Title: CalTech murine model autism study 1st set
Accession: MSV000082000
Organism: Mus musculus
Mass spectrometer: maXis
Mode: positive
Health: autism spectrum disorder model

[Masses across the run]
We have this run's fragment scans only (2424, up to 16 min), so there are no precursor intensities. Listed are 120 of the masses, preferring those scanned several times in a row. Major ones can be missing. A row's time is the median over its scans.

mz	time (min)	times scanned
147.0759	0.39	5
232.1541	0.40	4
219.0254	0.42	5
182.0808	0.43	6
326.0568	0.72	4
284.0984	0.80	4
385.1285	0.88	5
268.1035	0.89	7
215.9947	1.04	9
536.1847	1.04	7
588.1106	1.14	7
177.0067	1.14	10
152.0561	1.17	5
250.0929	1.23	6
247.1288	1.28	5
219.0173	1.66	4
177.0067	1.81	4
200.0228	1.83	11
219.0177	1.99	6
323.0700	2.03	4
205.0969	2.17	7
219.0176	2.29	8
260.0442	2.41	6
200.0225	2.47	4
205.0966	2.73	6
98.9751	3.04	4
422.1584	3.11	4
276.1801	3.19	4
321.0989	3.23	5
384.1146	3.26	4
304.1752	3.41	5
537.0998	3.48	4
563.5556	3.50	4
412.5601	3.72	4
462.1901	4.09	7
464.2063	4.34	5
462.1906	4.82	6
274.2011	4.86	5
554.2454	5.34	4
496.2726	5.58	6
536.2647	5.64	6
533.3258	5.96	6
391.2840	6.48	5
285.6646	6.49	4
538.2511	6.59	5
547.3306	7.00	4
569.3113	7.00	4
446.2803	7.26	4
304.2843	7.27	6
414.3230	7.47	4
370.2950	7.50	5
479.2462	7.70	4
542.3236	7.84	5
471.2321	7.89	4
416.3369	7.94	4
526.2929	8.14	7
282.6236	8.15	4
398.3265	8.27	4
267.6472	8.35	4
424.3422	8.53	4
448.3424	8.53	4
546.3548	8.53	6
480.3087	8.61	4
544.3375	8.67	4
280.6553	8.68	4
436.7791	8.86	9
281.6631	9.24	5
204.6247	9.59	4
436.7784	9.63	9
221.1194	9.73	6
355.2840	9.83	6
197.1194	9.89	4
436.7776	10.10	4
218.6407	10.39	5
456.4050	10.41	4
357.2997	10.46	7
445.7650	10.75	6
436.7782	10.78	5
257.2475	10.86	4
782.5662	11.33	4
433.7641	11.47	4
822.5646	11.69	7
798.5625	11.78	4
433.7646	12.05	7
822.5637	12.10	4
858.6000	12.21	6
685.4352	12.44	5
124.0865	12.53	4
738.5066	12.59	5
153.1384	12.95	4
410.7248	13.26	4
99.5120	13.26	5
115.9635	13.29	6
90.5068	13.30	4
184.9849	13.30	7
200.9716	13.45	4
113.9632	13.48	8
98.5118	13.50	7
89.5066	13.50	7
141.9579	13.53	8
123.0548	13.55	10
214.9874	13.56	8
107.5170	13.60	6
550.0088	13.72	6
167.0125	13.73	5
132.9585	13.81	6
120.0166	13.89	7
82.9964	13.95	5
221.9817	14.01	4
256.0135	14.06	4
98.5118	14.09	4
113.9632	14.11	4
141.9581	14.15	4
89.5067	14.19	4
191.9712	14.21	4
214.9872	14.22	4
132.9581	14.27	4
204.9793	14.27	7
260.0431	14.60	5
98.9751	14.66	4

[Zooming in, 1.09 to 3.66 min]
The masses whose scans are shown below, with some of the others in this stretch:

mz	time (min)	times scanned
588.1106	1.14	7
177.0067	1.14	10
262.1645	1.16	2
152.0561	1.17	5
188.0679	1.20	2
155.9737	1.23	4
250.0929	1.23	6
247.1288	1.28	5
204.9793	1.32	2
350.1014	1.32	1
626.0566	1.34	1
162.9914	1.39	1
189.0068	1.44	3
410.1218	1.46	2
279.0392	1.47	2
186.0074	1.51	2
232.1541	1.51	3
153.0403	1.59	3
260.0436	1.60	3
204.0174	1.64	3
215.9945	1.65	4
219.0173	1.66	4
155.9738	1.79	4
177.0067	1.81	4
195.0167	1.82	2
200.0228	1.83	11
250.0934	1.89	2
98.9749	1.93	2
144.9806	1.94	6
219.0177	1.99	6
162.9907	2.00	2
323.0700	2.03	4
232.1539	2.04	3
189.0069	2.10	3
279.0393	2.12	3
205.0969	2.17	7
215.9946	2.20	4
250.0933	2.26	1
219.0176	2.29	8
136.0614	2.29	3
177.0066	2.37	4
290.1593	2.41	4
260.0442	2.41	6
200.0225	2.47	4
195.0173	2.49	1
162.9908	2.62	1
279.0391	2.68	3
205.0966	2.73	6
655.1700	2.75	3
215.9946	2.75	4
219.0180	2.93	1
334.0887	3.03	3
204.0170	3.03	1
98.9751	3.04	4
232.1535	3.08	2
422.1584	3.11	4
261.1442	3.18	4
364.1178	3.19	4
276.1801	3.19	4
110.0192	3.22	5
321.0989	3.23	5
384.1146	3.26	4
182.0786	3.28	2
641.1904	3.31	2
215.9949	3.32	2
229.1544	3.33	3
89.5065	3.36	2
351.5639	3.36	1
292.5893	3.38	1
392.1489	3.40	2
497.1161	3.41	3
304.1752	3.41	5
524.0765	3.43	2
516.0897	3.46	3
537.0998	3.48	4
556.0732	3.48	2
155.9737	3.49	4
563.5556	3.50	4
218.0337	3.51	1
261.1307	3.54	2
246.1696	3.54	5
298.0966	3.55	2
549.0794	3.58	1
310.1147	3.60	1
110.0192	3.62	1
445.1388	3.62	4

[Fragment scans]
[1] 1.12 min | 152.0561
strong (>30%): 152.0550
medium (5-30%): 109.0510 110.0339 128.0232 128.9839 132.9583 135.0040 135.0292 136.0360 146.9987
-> Losses from the precursor: NH3 to 135.0292, HNCO to 109.0510. Fragments: 135.0292 C5H3N4O+, 110.0339 C4H4N3O+, 109.0510 C4H5N4+. The ion is C5H6N5O+.

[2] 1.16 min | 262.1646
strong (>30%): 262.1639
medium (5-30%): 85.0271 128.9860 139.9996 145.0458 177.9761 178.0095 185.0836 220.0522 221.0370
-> The ion is C12H24NO5+. A better scan would help confirm this.

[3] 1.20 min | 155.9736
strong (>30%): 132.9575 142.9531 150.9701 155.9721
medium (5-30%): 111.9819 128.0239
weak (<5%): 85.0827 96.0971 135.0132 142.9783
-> Reads as inorganic or metal-containing ion.

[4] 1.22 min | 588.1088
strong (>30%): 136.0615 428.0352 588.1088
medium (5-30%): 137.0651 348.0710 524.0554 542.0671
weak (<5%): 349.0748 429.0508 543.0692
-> Losses from the precursor: C2H6O to 542.0671. Assigned ions: 524.0554 C15H20N5O12P2+, 136.0615 C5H6N5+. [M+H]+ of C17H27N5O14P2; a weak lead is CCOC1OC(COP(=O)(O)OP(=O)(O)OCC2OC(n3cnc4c(N)ncnc43)C(O)C2O)C(O)C1O or something close to it. Likely class: Purine nucleotides.

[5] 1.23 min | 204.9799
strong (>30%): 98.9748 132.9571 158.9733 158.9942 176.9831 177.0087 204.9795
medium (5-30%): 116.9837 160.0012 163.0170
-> Reads as inorganic or metal-containing ion. A better scan would help confirm this.

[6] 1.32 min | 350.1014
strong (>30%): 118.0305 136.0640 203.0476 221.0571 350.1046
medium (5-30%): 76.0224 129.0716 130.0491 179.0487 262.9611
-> Losses from the precursor: C5H7NO3 to 221.0571. Low-mass fragments fit 130.0491 C5H8NO3+.

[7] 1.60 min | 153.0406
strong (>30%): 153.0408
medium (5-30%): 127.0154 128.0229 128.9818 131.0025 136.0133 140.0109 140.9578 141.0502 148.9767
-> Losses from the precursor: NH3 to 136.0133. Likely formula C5H4N4O2 ([M+H]+, ion C5H5N4O2+).

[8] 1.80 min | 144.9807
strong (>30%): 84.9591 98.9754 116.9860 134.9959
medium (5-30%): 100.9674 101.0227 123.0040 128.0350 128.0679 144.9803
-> Reads as inorganic or metal-containing ion.

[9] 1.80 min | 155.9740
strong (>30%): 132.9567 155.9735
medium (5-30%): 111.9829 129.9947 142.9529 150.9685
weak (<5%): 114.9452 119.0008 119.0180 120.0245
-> Reads as inorganic or metal-containing ion.

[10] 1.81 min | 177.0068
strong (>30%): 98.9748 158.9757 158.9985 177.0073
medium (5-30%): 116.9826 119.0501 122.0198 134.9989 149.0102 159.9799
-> Reads as metal adduct ion.

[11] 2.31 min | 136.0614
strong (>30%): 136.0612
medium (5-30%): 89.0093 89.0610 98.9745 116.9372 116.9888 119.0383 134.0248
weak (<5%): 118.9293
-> Tentative composition C5H6N5+.

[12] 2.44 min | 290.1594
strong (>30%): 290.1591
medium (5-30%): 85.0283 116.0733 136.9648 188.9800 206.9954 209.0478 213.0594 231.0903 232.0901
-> Low-mass fragments fit 85.0283 C4H5O2+.

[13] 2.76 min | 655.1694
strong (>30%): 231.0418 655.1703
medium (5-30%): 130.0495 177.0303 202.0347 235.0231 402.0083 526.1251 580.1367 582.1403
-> Losses from the precursor: C2H5NO2 to 580.1367, C5H7NO3 to 526.1251. Low-mass fragments fit 130.0495 C5H8NO3+.

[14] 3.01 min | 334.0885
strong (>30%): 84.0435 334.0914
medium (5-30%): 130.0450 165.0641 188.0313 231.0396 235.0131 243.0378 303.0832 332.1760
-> Losses from the precursor: C6H10O4 to 188.0313. Low-mass fragments fit 84.0435 C4H6NO+.

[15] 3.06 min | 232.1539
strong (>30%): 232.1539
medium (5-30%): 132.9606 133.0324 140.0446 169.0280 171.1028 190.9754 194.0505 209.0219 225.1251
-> Tentative composition C11H22NO4+. A better scan would help confirm this. Much of the strong signal is not assigned to this ion.

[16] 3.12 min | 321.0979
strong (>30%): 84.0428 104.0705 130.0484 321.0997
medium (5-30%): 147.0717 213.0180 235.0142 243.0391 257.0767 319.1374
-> Low-mass fragments fit 104.0705 C4H10NO2+.

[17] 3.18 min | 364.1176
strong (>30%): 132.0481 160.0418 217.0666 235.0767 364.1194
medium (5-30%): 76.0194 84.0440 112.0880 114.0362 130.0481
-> Losses from the precursor: C5H7NO3 to 235.0767. Low-mass fragments fit 84.0440 C4H6NO+.

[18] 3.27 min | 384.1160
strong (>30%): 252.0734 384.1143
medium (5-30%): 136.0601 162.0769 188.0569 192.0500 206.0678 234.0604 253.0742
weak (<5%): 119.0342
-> Formula C14H17N5O8, ion [M+H]+. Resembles S-N6-succinyladenosine (OC1C(CO)OC(n2cnc3c(NC(CC(=O)O)C(=O)O)ncnc32)C1O) but not peak for peak; possibly an isomer. Compound class: Nucleosides, nucleotides, and analogues > Purine nucleosides.

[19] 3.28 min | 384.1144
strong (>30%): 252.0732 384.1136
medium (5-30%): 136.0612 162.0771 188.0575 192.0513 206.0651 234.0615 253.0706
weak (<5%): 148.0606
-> Characteristic ions: 136.0612 protonated adenine. S-N6-succinyladenosine, C14H17N5O8, [M+H]+, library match (level 2). SMILES O=C(O)CC(Nc1ncnc2c1ncn2C1OC(CO)C(O)C1O)C(=O)O. Compound class: Nucleosides, nucleotides, and analogues > Purine nucleosides.

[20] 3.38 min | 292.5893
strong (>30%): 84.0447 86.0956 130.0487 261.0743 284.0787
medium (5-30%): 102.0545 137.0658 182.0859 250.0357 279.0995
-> Low-mass fragments fit 86.0956 C5H12N+, 84.0447 C4H6NO+.

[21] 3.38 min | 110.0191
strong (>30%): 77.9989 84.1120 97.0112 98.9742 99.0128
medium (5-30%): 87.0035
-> Reads as inorganic or metal-containing ion. A better scan would help confirm this.

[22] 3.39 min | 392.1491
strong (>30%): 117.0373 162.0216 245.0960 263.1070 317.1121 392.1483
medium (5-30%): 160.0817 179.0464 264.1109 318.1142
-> Losses from the precursor: C5H7NO3 to 263.1070.

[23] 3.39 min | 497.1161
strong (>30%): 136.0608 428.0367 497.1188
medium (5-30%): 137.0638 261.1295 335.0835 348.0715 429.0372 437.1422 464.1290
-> Likely formula C18H21N6O9P ([M+H]+, ion C18H22N6O9P+).
Chance of each structure for C18H21N6O9P [M+H]+:
2-Amino-3-hydroxy-4-methylbenzoyl-AMP, Cc1ccc(C(=O)OP(=O)(O)OCC2OC(n3cnc4c(N)ncnc43)C(O)C2O)c(N)c1O: 43%
Cc1ncc(COP(=O)(O)OC2C(CO)OC(n3cnc4c(N)ncnc43)C2O)c(C=O)c1O: 8%
other: 49%

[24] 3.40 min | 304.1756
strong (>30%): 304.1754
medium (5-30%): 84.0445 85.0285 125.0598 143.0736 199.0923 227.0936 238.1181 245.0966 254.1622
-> Assigned ions: 125.0598 C7H9O2+, 85.0285 C4H5O2+. Likely the lipid CAR 7:1;O2 (C14H25NO6, [M+H]+).

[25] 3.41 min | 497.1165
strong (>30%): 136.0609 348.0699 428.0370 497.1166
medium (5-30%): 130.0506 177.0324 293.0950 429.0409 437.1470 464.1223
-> Tentative composition C18H22N6O9P+. A better scan would help confirm this.

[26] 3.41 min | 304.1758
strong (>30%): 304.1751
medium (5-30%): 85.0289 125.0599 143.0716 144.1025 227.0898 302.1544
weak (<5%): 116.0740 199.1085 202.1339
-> Fragments: 227.0898 C11H15O5+, 125.0599 C7H9O2+, 85.0289 C4H5O2+. Lipid: CAR 7:1;O2 (C14H25NO6, [M+H]+). The places of the oxygens and of any double bond are not determined.

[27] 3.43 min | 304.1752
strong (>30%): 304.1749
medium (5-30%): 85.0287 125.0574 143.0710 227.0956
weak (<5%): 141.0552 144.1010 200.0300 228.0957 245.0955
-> acylcarnitine; CAR 7:1;O2; C14H25NO6; [M+H]+.

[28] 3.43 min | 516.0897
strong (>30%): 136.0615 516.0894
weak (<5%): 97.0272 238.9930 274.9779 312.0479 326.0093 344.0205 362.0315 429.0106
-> Peaks explained: 136.0615 C5H6N5+, 97.0272 C5H5O2+. Tentative composition C14H24N5O12P2+.

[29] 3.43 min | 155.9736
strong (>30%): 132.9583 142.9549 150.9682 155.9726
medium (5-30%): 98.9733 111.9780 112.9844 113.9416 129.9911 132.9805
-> Reads as inorganic or metal-containing ion.

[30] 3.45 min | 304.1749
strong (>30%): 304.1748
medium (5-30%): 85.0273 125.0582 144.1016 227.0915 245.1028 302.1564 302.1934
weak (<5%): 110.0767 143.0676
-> Assigned ions: 125.0582 C7H9O2+, 85.0273 C4H5O2+. CAR 7:1;O2, C14H25NO6, [M+H]+; acylcarnitine by its class-specific fragments. The places of the oxygens and of any double bond are not determined.

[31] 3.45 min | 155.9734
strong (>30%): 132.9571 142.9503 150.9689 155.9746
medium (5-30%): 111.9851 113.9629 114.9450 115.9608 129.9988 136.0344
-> Reads as inorganic or metal-containing ion.

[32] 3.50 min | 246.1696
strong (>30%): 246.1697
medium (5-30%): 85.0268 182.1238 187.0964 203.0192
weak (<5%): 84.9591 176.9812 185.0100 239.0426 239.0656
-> Losses from the precursor: C3H9N to 187.0964. The ion is C12H24NO4+.

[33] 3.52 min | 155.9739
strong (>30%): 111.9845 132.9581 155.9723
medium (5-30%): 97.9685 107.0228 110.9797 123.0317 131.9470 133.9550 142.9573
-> Reads as inorganic or metal-containing ion.

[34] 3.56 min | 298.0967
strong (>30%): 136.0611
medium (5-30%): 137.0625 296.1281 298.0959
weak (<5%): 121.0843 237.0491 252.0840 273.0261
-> Tentative composition C11H16N5O3S+. Likely class: 5'-deoxyribonucleosides.
Chance of each structure for C11H15N5O3S [M+H]+:
5'-methylthioadenosine, CSCC1OC(n2cnc3c(N)ncnc32)C(O)C1O: 26%
CSC1C(O)C(CO)OC1n1cnc2c(N)ncnc21: 10%
CC1(n2cnc3c(N)ncnc32)OC(CO)C(O)C1S: 7%
other: 57%

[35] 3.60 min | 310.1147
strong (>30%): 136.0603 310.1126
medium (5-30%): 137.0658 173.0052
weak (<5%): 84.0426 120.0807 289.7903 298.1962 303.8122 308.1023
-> Tentative composition C12H16N5O5+.
Chance of each structure for C12H15N5O5 [M+H]+:
CCOC(=O)C1OC(n2cnc3c(N)ncnc32)C(O)C1O: 20%
CC(=O)OCC1OC(n2cnc3c(N)ncnc32)C(O)C1O: 13%
CC(=O)OC1C(O)C(CO)OC1n1cnc2c(N)ncnc21: 3%
other: 64%

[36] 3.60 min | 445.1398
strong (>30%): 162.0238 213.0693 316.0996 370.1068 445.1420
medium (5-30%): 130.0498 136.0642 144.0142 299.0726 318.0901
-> Losses from the precursor: C2H5NO2 to 370.1068. Low-mass fragments fit 130.0498 C5H8NO3+.

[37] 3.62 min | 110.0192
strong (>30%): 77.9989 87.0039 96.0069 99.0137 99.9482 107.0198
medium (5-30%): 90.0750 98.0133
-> Reads as inorganic or metal-containing ion.

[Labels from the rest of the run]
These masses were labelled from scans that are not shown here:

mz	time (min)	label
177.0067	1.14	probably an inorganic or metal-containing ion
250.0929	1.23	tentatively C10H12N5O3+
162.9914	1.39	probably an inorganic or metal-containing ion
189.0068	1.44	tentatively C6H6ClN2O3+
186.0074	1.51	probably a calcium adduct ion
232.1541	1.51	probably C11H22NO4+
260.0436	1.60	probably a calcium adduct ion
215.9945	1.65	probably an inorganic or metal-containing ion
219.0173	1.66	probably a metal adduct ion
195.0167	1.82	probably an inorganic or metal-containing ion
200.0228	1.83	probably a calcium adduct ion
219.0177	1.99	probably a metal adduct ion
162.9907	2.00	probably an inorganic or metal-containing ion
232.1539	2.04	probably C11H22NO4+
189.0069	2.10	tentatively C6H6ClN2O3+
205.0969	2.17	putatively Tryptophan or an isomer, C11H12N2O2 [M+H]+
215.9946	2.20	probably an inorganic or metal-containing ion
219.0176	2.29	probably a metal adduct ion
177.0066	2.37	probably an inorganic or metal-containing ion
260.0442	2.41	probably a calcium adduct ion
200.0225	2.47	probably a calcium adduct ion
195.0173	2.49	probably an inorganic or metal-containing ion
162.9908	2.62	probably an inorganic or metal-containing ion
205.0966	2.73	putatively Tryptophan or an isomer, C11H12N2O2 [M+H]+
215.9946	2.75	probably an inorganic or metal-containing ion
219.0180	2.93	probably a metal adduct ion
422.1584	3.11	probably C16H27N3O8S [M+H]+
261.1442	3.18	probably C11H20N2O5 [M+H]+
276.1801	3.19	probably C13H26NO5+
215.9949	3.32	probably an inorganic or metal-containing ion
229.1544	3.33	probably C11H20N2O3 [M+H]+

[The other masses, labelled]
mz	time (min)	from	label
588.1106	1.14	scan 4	tentatively CCOC1OC(COP(=O)(O)OP(=O)(O)OCC2OC(n3cnc4c(N)ncnc43)C(O)C2O)C(O)C1O or an isomer, C17H27N5O14P2 [M+H]+
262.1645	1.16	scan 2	probably C12H24NO5+
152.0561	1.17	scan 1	probably C5H6N5O+
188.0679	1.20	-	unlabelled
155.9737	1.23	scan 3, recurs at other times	probably an inorganic or metal-containing ion (perhaps background, or a peak's tail)
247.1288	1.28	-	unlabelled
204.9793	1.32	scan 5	probably an inorganic or metal-containing ion
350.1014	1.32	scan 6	unlabelled
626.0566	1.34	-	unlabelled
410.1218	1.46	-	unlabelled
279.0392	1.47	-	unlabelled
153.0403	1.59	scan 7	probably C5H4N4O2 [M+H]+
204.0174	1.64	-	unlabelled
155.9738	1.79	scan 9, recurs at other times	probably an inorganic or metal-containing ion (perhaps background, or a peak's tail)
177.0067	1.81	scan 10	probably a metal adduct ion
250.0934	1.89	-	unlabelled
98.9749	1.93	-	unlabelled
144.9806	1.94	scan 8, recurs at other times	probably an inorganic or metal-containing ion (perhaps background, or a peak's tail)
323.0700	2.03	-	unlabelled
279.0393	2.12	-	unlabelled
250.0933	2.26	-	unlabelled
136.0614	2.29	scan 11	tentatively C5H6N5+
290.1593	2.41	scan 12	unlabelled
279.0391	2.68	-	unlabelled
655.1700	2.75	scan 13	unlabelled
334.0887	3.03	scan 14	unlabelled
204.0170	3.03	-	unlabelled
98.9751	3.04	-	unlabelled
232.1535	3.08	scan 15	tentatively C11H22NO4+ (the spectrum may be mixed)
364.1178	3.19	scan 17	unlabelled
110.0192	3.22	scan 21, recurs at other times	probably an inorganic or metal-containing ion (perhaps background, or a peak's tail)
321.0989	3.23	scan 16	unlabelled
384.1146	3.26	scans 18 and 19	putatively S-N6-succinyladenosine, C14H17N5O8 [M+H]+
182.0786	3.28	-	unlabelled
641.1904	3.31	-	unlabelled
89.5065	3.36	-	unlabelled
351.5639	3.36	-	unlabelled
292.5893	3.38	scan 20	unlabelled
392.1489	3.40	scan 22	unlabelled
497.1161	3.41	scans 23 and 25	probably C18H21N6O9P [M+H]+
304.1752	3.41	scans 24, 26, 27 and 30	likely CAR 7:1;O2, C14H25NO6 [M+H]+
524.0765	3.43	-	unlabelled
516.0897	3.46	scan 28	tentatively C14H24N5O12P2+
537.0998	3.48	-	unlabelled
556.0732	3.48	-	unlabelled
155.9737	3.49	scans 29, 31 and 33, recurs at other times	probably an inorganic or metal-containing ion (perhaps background, or a peak's tail)
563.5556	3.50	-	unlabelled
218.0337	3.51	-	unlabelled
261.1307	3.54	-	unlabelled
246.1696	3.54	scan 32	probably C12H24NO4+
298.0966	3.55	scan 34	tentatively C11H16N5O3S+
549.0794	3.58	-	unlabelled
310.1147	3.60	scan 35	tentatively C12H16N5O5+
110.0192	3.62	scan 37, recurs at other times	probably an inorganic or metal-containing ion (perhaps background, or a peak's tail)
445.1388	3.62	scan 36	unlabelled